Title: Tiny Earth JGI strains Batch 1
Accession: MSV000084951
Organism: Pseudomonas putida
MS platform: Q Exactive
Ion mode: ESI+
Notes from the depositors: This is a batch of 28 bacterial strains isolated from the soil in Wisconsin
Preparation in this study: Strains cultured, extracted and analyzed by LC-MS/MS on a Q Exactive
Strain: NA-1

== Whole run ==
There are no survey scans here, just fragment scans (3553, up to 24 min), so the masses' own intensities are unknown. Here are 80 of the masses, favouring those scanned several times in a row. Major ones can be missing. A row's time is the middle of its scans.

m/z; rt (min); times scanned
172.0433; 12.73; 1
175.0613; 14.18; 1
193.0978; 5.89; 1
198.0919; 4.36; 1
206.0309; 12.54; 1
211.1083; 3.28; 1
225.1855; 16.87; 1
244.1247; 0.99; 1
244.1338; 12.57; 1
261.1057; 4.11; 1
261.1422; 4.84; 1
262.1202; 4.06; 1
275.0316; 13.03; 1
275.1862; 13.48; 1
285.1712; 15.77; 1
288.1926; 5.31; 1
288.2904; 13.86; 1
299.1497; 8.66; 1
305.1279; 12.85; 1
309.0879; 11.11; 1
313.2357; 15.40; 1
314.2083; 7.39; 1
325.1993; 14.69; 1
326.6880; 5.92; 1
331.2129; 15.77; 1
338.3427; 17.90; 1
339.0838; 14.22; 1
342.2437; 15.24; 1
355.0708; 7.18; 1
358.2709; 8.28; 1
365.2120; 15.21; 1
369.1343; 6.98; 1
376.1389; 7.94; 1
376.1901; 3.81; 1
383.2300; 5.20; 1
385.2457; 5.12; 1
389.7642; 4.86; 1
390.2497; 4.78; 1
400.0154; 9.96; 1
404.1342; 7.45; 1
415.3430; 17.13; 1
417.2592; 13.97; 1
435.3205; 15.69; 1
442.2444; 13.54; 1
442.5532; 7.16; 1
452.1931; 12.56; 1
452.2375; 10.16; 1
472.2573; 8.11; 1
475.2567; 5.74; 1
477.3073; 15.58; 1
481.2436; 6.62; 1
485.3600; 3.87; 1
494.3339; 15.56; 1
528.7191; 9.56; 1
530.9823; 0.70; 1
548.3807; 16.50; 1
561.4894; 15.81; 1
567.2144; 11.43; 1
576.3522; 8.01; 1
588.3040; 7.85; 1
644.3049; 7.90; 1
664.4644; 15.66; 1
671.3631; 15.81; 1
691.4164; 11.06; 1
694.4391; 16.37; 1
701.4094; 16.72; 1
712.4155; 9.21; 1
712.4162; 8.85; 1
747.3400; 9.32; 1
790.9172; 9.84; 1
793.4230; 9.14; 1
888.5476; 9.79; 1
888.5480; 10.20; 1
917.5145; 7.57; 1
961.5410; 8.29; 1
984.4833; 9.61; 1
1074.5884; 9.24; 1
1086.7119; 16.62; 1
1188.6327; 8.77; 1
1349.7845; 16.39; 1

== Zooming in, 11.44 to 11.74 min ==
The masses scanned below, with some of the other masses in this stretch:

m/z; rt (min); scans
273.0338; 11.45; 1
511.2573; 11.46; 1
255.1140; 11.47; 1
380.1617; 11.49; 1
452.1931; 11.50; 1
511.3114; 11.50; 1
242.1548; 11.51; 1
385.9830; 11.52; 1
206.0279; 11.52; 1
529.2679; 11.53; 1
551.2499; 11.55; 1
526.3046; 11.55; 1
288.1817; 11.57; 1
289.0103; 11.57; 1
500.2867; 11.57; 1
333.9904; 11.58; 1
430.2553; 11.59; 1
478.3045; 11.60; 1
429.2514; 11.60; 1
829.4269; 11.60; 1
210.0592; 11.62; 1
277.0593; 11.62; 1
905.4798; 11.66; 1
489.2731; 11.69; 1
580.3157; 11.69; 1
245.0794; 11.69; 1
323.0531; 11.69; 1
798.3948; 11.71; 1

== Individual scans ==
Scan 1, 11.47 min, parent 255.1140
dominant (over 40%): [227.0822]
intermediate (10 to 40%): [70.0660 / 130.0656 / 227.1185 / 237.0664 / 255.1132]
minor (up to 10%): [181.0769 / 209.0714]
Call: Ranked ion formulas (unconfirmed): C15H15N2O2+, score 0.59. If right, neutral C15H14N2O2, [M+H]+. Under C15H15N2O2+: assigned ions: 227.1185 C14H15N2O+, 227.0822 C13H11N2O2+, 209.0714 C13H9N2O+, 181.0769 C12H9N2+, 130.0656 C9H8N+, 70.0660 C4H8N+. Neutral losses: CO to 227.1185, C2H4 to 227.0822.

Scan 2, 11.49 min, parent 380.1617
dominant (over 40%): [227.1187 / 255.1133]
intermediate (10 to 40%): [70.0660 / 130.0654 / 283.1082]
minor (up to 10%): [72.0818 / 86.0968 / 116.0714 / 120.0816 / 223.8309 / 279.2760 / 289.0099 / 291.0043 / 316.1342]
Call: Likely formula C21H21N3O4 ([M+H]+, ion C21H22N3O4+). Confidence 0.95.
Peak assignments: 70.0660 = C4H8N+; 116.0714 = C5H10NO2+; 130.0654 = C9H8N+; 227.1187 = C14H15N2O+ loss of C7H7NO3; 255.1133 = C15H15N2O2+ loss of C6H7NO2; 283.1082 = C16H15N2O3+ loss of C5H7NO

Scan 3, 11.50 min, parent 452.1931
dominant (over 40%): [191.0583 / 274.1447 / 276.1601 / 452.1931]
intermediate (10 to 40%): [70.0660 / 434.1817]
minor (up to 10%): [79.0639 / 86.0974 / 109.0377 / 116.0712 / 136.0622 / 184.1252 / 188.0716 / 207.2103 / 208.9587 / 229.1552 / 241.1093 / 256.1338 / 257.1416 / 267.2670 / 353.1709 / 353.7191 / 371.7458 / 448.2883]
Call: Likely formula C22H29NO9 ([M+H]+, ion C22H30NO9+). Confidence 0.81.
Peak assignments: 70.0660 = C4H8N+; 86.0974 = C5H12N+; 116.0712 = C5H10NO2+; 188.0716 = C11H10NO2+; 191.0583 = C10H9NO3+•; 256.1338 = C16H18NO2+ loss of C6H12O7; 274.1447 = C16H20NO3+ loss of C6H10O6; 276.1601 = C16H22NO3+ loss of C6H8O6; 434.1817 = C22H28NO8+ loss of H2O; 452.1931 = C22H30NO9+ (precursor)

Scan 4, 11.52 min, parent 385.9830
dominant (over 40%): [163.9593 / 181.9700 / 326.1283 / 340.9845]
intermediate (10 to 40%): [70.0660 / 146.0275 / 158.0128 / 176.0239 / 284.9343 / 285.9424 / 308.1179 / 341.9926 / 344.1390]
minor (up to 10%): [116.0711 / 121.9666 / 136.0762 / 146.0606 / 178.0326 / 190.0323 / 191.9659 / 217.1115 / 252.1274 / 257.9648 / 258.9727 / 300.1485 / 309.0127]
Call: Likely inorganic or metal-containing ion. Confidence 0.80.

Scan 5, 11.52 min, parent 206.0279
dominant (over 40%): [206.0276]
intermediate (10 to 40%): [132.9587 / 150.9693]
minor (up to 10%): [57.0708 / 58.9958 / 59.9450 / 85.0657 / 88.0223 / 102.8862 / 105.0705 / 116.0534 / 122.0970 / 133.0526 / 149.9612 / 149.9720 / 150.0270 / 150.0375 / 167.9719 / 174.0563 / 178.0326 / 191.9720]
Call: Likely inorganic or metal-containing ion. Confidence 0.80.

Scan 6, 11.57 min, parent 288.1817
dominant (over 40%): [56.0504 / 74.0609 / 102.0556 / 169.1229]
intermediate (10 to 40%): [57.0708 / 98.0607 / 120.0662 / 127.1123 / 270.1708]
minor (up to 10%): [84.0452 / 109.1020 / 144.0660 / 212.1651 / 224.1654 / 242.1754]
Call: Likely formula C14H25NO5 ([M+H]+, ion C14H26NO5+). Confidence 0.99. Likely class: Carboxylic acids and derivatives.
Chance of each structure for C14H25NO5 [M+H]+: 4-hydroxy-2-(3-oxodecanoylamino)butanoic acid, CCCCCCCC(=O)CC(=O)NC(CCO)C(=O)O (in silico) 10%; other 90%
Peak assignments: 56.0504 = C3H6N+; 57.0708 = C4H9+; 74.0609 = C3H8NO+; 98.0607 = C5H8NO+ loss of C9H18O4; 102.0556 = C4H8NO2+ loss of C10H18O3; 120.0662 = C4H10NO3+ loss of C10H16O2; 127.1123 = C8H15O+ loss of C6H11NO4; 144.0660 = C6H10NO3+ loss of C8H16O2; 169.1229 = C10H17O2+ loss of C4H9NO3; 212.1651 = C12H22NO2+ loss of C2H4O3; 224.1654 = C13H22NO2+ loss of CH2O2 + H2O; 270.1708 = C14H24NO4+ loss of H2O

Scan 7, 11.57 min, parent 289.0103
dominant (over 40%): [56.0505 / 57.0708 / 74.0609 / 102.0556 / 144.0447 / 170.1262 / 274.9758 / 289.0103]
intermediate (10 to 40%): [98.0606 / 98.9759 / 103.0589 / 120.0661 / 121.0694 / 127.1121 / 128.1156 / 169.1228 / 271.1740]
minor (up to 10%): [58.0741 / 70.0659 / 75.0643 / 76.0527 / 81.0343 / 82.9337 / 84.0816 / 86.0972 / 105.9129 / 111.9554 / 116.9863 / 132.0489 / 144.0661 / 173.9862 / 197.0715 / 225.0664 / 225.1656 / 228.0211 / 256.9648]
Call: Low-mass fragments fit 86.0972 C5H12N+, 84.0816 C5H10N+, 81.0343 C5H5O+, 74.0609 C3H8NO+, 70.0659 C4H8N+.

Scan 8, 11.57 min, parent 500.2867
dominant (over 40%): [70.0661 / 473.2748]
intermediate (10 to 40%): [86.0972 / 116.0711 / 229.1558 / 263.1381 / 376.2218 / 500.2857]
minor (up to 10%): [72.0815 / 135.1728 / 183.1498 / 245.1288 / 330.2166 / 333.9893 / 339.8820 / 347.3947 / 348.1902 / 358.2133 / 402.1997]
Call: Best ion formula, uncertain: C26H38N5O5+. Another ion of the same compound would help confirm this. Confidence 0.65.
Peak assignments: 70.0661 = C4H8N+; 86.0972 = C5H12N+; 116.0711 = C5H10NO2+; 229.1558 = C11H21N2O3+; 245.1288 = C14H17N2O2+; 263.1381 = C12H17N5O2+•; 500.2857 = C26H38N5O5+ (precursor)

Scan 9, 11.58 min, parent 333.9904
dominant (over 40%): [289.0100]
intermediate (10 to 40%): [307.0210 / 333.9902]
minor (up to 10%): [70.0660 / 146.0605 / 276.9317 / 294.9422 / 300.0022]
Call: Ranked ion formulas (unconfirmed): C15H13BrNOS+, score 0.19.

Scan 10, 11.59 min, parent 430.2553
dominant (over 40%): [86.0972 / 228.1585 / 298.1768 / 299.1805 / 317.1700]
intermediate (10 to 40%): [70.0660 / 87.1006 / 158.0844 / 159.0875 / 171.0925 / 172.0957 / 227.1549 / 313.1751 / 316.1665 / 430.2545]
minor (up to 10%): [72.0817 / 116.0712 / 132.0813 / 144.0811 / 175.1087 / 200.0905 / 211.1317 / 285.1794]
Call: Best ion formula, uncertain: C23H33N4O4+. The selected precursor is its M+1 isotope peak. Confidence 0.71.

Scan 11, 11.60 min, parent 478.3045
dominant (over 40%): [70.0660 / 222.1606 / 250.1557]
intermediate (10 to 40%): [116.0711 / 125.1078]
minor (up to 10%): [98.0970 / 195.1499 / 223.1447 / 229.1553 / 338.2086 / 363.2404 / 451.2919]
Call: Likely formula C24H39N5O5 ([M+H]+, ion C24H40N5O5+). Confidence 0.90. Likely class: Polypeptides.
Peak assignments: 70.0660 = C4H8N+; 116.0711 = C5H10NO2+; 125.1078 = C7H13N2+; 222.1606 = C12H20N3O+; 223.1447 = C12H19N2O2+; 229.1553 = C11H21N2O3+; 250.1557 = C13H20N3O2+; 338.2086 = C17H28N3O4+ loss of C7H12N2O; 363.2404 = C19H31N4O3+ loss of C5H9NO2

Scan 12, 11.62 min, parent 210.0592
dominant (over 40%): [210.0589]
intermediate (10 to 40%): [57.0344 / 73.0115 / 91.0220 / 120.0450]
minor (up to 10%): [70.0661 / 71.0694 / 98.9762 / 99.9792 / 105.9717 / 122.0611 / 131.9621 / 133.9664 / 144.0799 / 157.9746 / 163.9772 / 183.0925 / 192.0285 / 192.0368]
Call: [M+H]+ of C10H11NO2S; a weak lead is Aerugine, OCC1CSC(c2ccccc2O)=N1 or something close to it. Confidence 0.51. Likely class: Phenols.
Chance of each structure for C10H11NO2S [M+H]+: Aerugine, OCC1CSC(c2ccccc2O)=N1 22%; other 78%
Peak assignments: 57.0344 = C3H5O+ loss of C7H7NOS; 73.0115 = C3H5S+ loss of C7H7NO2; 91.0220 = C3H7OS+ loss of C7H5NO; 120.0450 = C7H6NO+ loss of C3H6OS; 210.0589 = C10H12NO2S+ (precursor)

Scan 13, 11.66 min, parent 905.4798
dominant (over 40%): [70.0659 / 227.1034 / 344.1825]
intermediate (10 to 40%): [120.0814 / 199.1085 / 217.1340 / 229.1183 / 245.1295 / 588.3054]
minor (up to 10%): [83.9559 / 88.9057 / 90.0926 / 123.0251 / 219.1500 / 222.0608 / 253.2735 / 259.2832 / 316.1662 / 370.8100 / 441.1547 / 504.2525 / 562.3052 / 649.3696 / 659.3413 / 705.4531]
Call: [M+H]+ of C46H64N8O11; a weak lead is CC(NC(=O)C(NC(=O)C(N)Cc1ccccc1)C(C)C)C(=O)N1CCCC1C(=O)NC(Cc1ccccc1)C(=O)N1CCCC1C(=O)NC(CCC(=O)O)C(=O)NC(C(=O)O)C(C)C or something close to it. Confidence 0.52. Likely class: Carboxylic acids and derivatives.
Chance of each structure for C46H64N8O11 [M+H]+: CC(NC(=O)C(NC(=O)C(N)Cc1ccccc1)C(C)C)C(=O)N1CCCC1C(=O)NC(Cc1ccccc1)C(=O)N1CCCC1C(=O)NC(CCC(=O)O)C(=O)NC(C(=O)O)C(C)C 38%; other 62%
Peak assignments: 70.0659 = C4H8N+; 90.0926 = C4H12NO+; 120.0814 = C8H10N+; 199.1085 = C9H15N2O3+; 217.1340 = C13H17N2O+; 219.1500 = C13H19N2O+; 227.1034 = C10H15N2O4+; 245.1295 = C14H17N2O2+; 316.1662 = C17H22N3O3+; 344.1825 = C15H26N3O6+; 588.3054 = C29H42N5O8+; 649.3696 = C30H49N8O8+

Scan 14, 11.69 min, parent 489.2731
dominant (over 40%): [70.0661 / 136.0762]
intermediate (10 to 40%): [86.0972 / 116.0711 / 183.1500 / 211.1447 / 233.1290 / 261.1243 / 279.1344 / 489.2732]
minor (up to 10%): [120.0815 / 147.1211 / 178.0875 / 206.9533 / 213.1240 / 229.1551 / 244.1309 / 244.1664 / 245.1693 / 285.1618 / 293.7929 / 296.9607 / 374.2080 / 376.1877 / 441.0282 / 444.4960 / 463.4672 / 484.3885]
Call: [M+H]+ of C25H36N4O6; a weak lead is CC(C)CC(N)C(=O)N1CCCC1C(=O)NC(Cc1ccc(O)cc1)C(=O)N1CCCC1C(=O)O or something close to it. Confidence 0.65. Likely class: Polypeptides.
Peak assignments: 70.0661 = C4H8N+; 86.0972 = C5H12N+; 116.0711 = C5H10NO2+; 120.0815 = C8H10N+; 136.0762 = C8H10NO+; 183.1500 = C10H19N2O+; 211.1447 = C11H19N2O2+; 213.1240 = C10H17N2O3+; 229.1551 = C11H21N2O3+; 233.1290 = C13H17N2O2+; 244.1309 = C10H18N3O4+; 244.1664 = C11H22N3O3+; 261.1243 = C14H17N2O3+; 279.1344 = C14H19N2O4+; 285.1618 = C17H21N2O2+; 374.2080 = C20H28N3O4+ loss of C5H9NO2; 376.1877 = C19H26N3O5+ loss of C6H11NO; 489.2732 = C25H37N4O6+ (precursor)

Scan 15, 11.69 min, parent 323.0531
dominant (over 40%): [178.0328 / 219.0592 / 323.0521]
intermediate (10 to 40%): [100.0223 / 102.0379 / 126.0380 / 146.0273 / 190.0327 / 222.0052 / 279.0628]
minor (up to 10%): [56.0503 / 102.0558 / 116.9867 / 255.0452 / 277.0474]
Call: [M+H]+ of C14H14N2O3S2, probably CN1C(C(=O)O)CSC1c1csc(-c2ccccc2O)n1. Confidence 0.72. Likely class: Carboxylic acids and derivatives.
Chance of each structure for C14H14N2O3S2 [M+H]+: CN1C(C(=O)O)CSC1c1csc(-c2ccccc2O)n1 72%; other 28%
Peak assignments: 56.0503 = C3H6N+; 100.0223 = C4H6NS+; 102.0379 = C4H8NS+; 126.0380 = C6H8NS+ loss of C8H7NO3S; 146.0273 = C5H8NO2S+ loss of C9H7NOS; 178.0328 = C9H8NOS+ loss of C5H7NO2S; 190.0327 = C10H8NOS+ loss of C4H7NO2S; 219.0592 = C11H11N2OS+ loss of C3H4O2S; 222.0052 = C10H8NOS2+ loss of C4H7NO2; 277.0474 = C13H13N2OS2+ loss of CH2O2; 279.0628 = C13H15N2OS2+ loss of CO2; 323.0521 = C14H15N2O3S2+ (precursor)

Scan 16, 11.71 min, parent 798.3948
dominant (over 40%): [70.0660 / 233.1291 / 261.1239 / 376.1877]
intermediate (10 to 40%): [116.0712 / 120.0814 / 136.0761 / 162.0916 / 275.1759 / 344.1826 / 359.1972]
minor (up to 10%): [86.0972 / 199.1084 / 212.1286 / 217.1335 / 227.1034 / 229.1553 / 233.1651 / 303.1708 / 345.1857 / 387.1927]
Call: Best ion formula, uncertain: C40H56N5O12+. Confidence 0.58.
Peak assignments: 70.0660 = C4H8N+; 86.0972 = C5H12N+; 116.0712 = C5H10NO2+; 120.0814 = C8H10N+; 136.0761 = C8H10NO+; 162.0916 = C10H12NO+; 212.1286 = C11H18NO3+; 227.1034 = C10H15N2O4+; 233.1291 = C13H17N2O2+; 233.1651 = C14H21N2O+; 261.1239 = C14H17N2O3+; 275.1759 = C16H23N2O2+; 303.1708 = C17H23N2O3+; 344.1826 = C15H26N3O6+; 345.1857 = C24H25O2+; 359.1972 = C20H27N2O4+; 376.1877 = C19H26N3O5+; 387.1927 = C21H27N2O5+

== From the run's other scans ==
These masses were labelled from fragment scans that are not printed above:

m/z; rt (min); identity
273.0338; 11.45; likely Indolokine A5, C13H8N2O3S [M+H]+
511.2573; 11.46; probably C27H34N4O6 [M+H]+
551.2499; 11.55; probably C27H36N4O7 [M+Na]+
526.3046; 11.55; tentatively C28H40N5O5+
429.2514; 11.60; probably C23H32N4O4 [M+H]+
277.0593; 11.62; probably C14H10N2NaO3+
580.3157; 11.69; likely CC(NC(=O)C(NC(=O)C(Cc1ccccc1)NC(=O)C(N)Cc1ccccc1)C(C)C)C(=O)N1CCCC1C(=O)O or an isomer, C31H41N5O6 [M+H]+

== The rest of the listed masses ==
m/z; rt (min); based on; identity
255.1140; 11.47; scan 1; not assigned
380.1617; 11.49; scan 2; probably C21H21N3O4 [M+H]+
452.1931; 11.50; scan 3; probably C22H29NO9 [M+H]+
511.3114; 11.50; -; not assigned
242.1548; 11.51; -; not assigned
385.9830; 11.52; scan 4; probably an inorganic or metal-containing ion
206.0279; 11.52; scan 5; probably an inorganic or metal-containing ion
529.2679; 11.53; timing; probably [M+H]+ of the molecule that gives 551.2499 (C27H36N4O7)
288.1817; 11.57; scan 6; probably C14H25NO5 [M+H]+
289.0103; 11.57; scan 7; not assigned
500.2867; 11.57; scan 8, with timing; tentatively C26H38N5O5+, though it may just be [M+Na]+ of the molecule that gives 478.3045 (C24H39N5O5)
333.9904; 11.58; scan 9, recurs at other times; not assigned (perhaps background, or a peak's tail)
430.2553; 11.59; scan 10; perhaps an isotope peak of C23H33N4O4+
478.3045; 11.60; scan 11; probably C24H39N5O5 [M+H]+
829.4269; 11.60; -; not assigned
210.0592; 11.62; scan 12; tentatively Aerugine or an isomer, C10H11NO2S [M+H]+
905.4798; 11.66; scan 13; tentatively CC(NC(=O)C(NC(=O)C(N)Cc1ccccc1)C(C)C)C(=O)N1CCCC1C(=O)NC(Cc1ccccc1)C(=O)N1CCCC1C(=O)NC(CCC(=O)O)C(=O)NC(C(=O)O)C(C)C or an isomer, C46H64N8O11 [M+H]+
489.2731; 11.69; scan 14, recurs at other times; tentatively CC(C)CC(N)C(=O)N1CCCC1C(=O)NC(Cc1ccc(O)cc1)C(=O)N1CCCC1C(=O)O or an isomer, C25H36N4O6 [M+H]+ (perhaps background, or a peak's tail)
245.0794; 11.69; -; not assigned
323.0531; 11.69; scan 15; likely CN1C(C(=O)O)CSC1c1csc(-c2ccccc2O)n1, C14H14N2O3S2 [M+H]+
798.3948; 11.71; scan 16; tentatively C40H56N5O12+

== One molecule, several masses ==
- At 11.55 min, 2 masses probably come from one molecule, C27H36N4O7: 551.2499 [M+Na]+ and 529.2679 [M+H]+.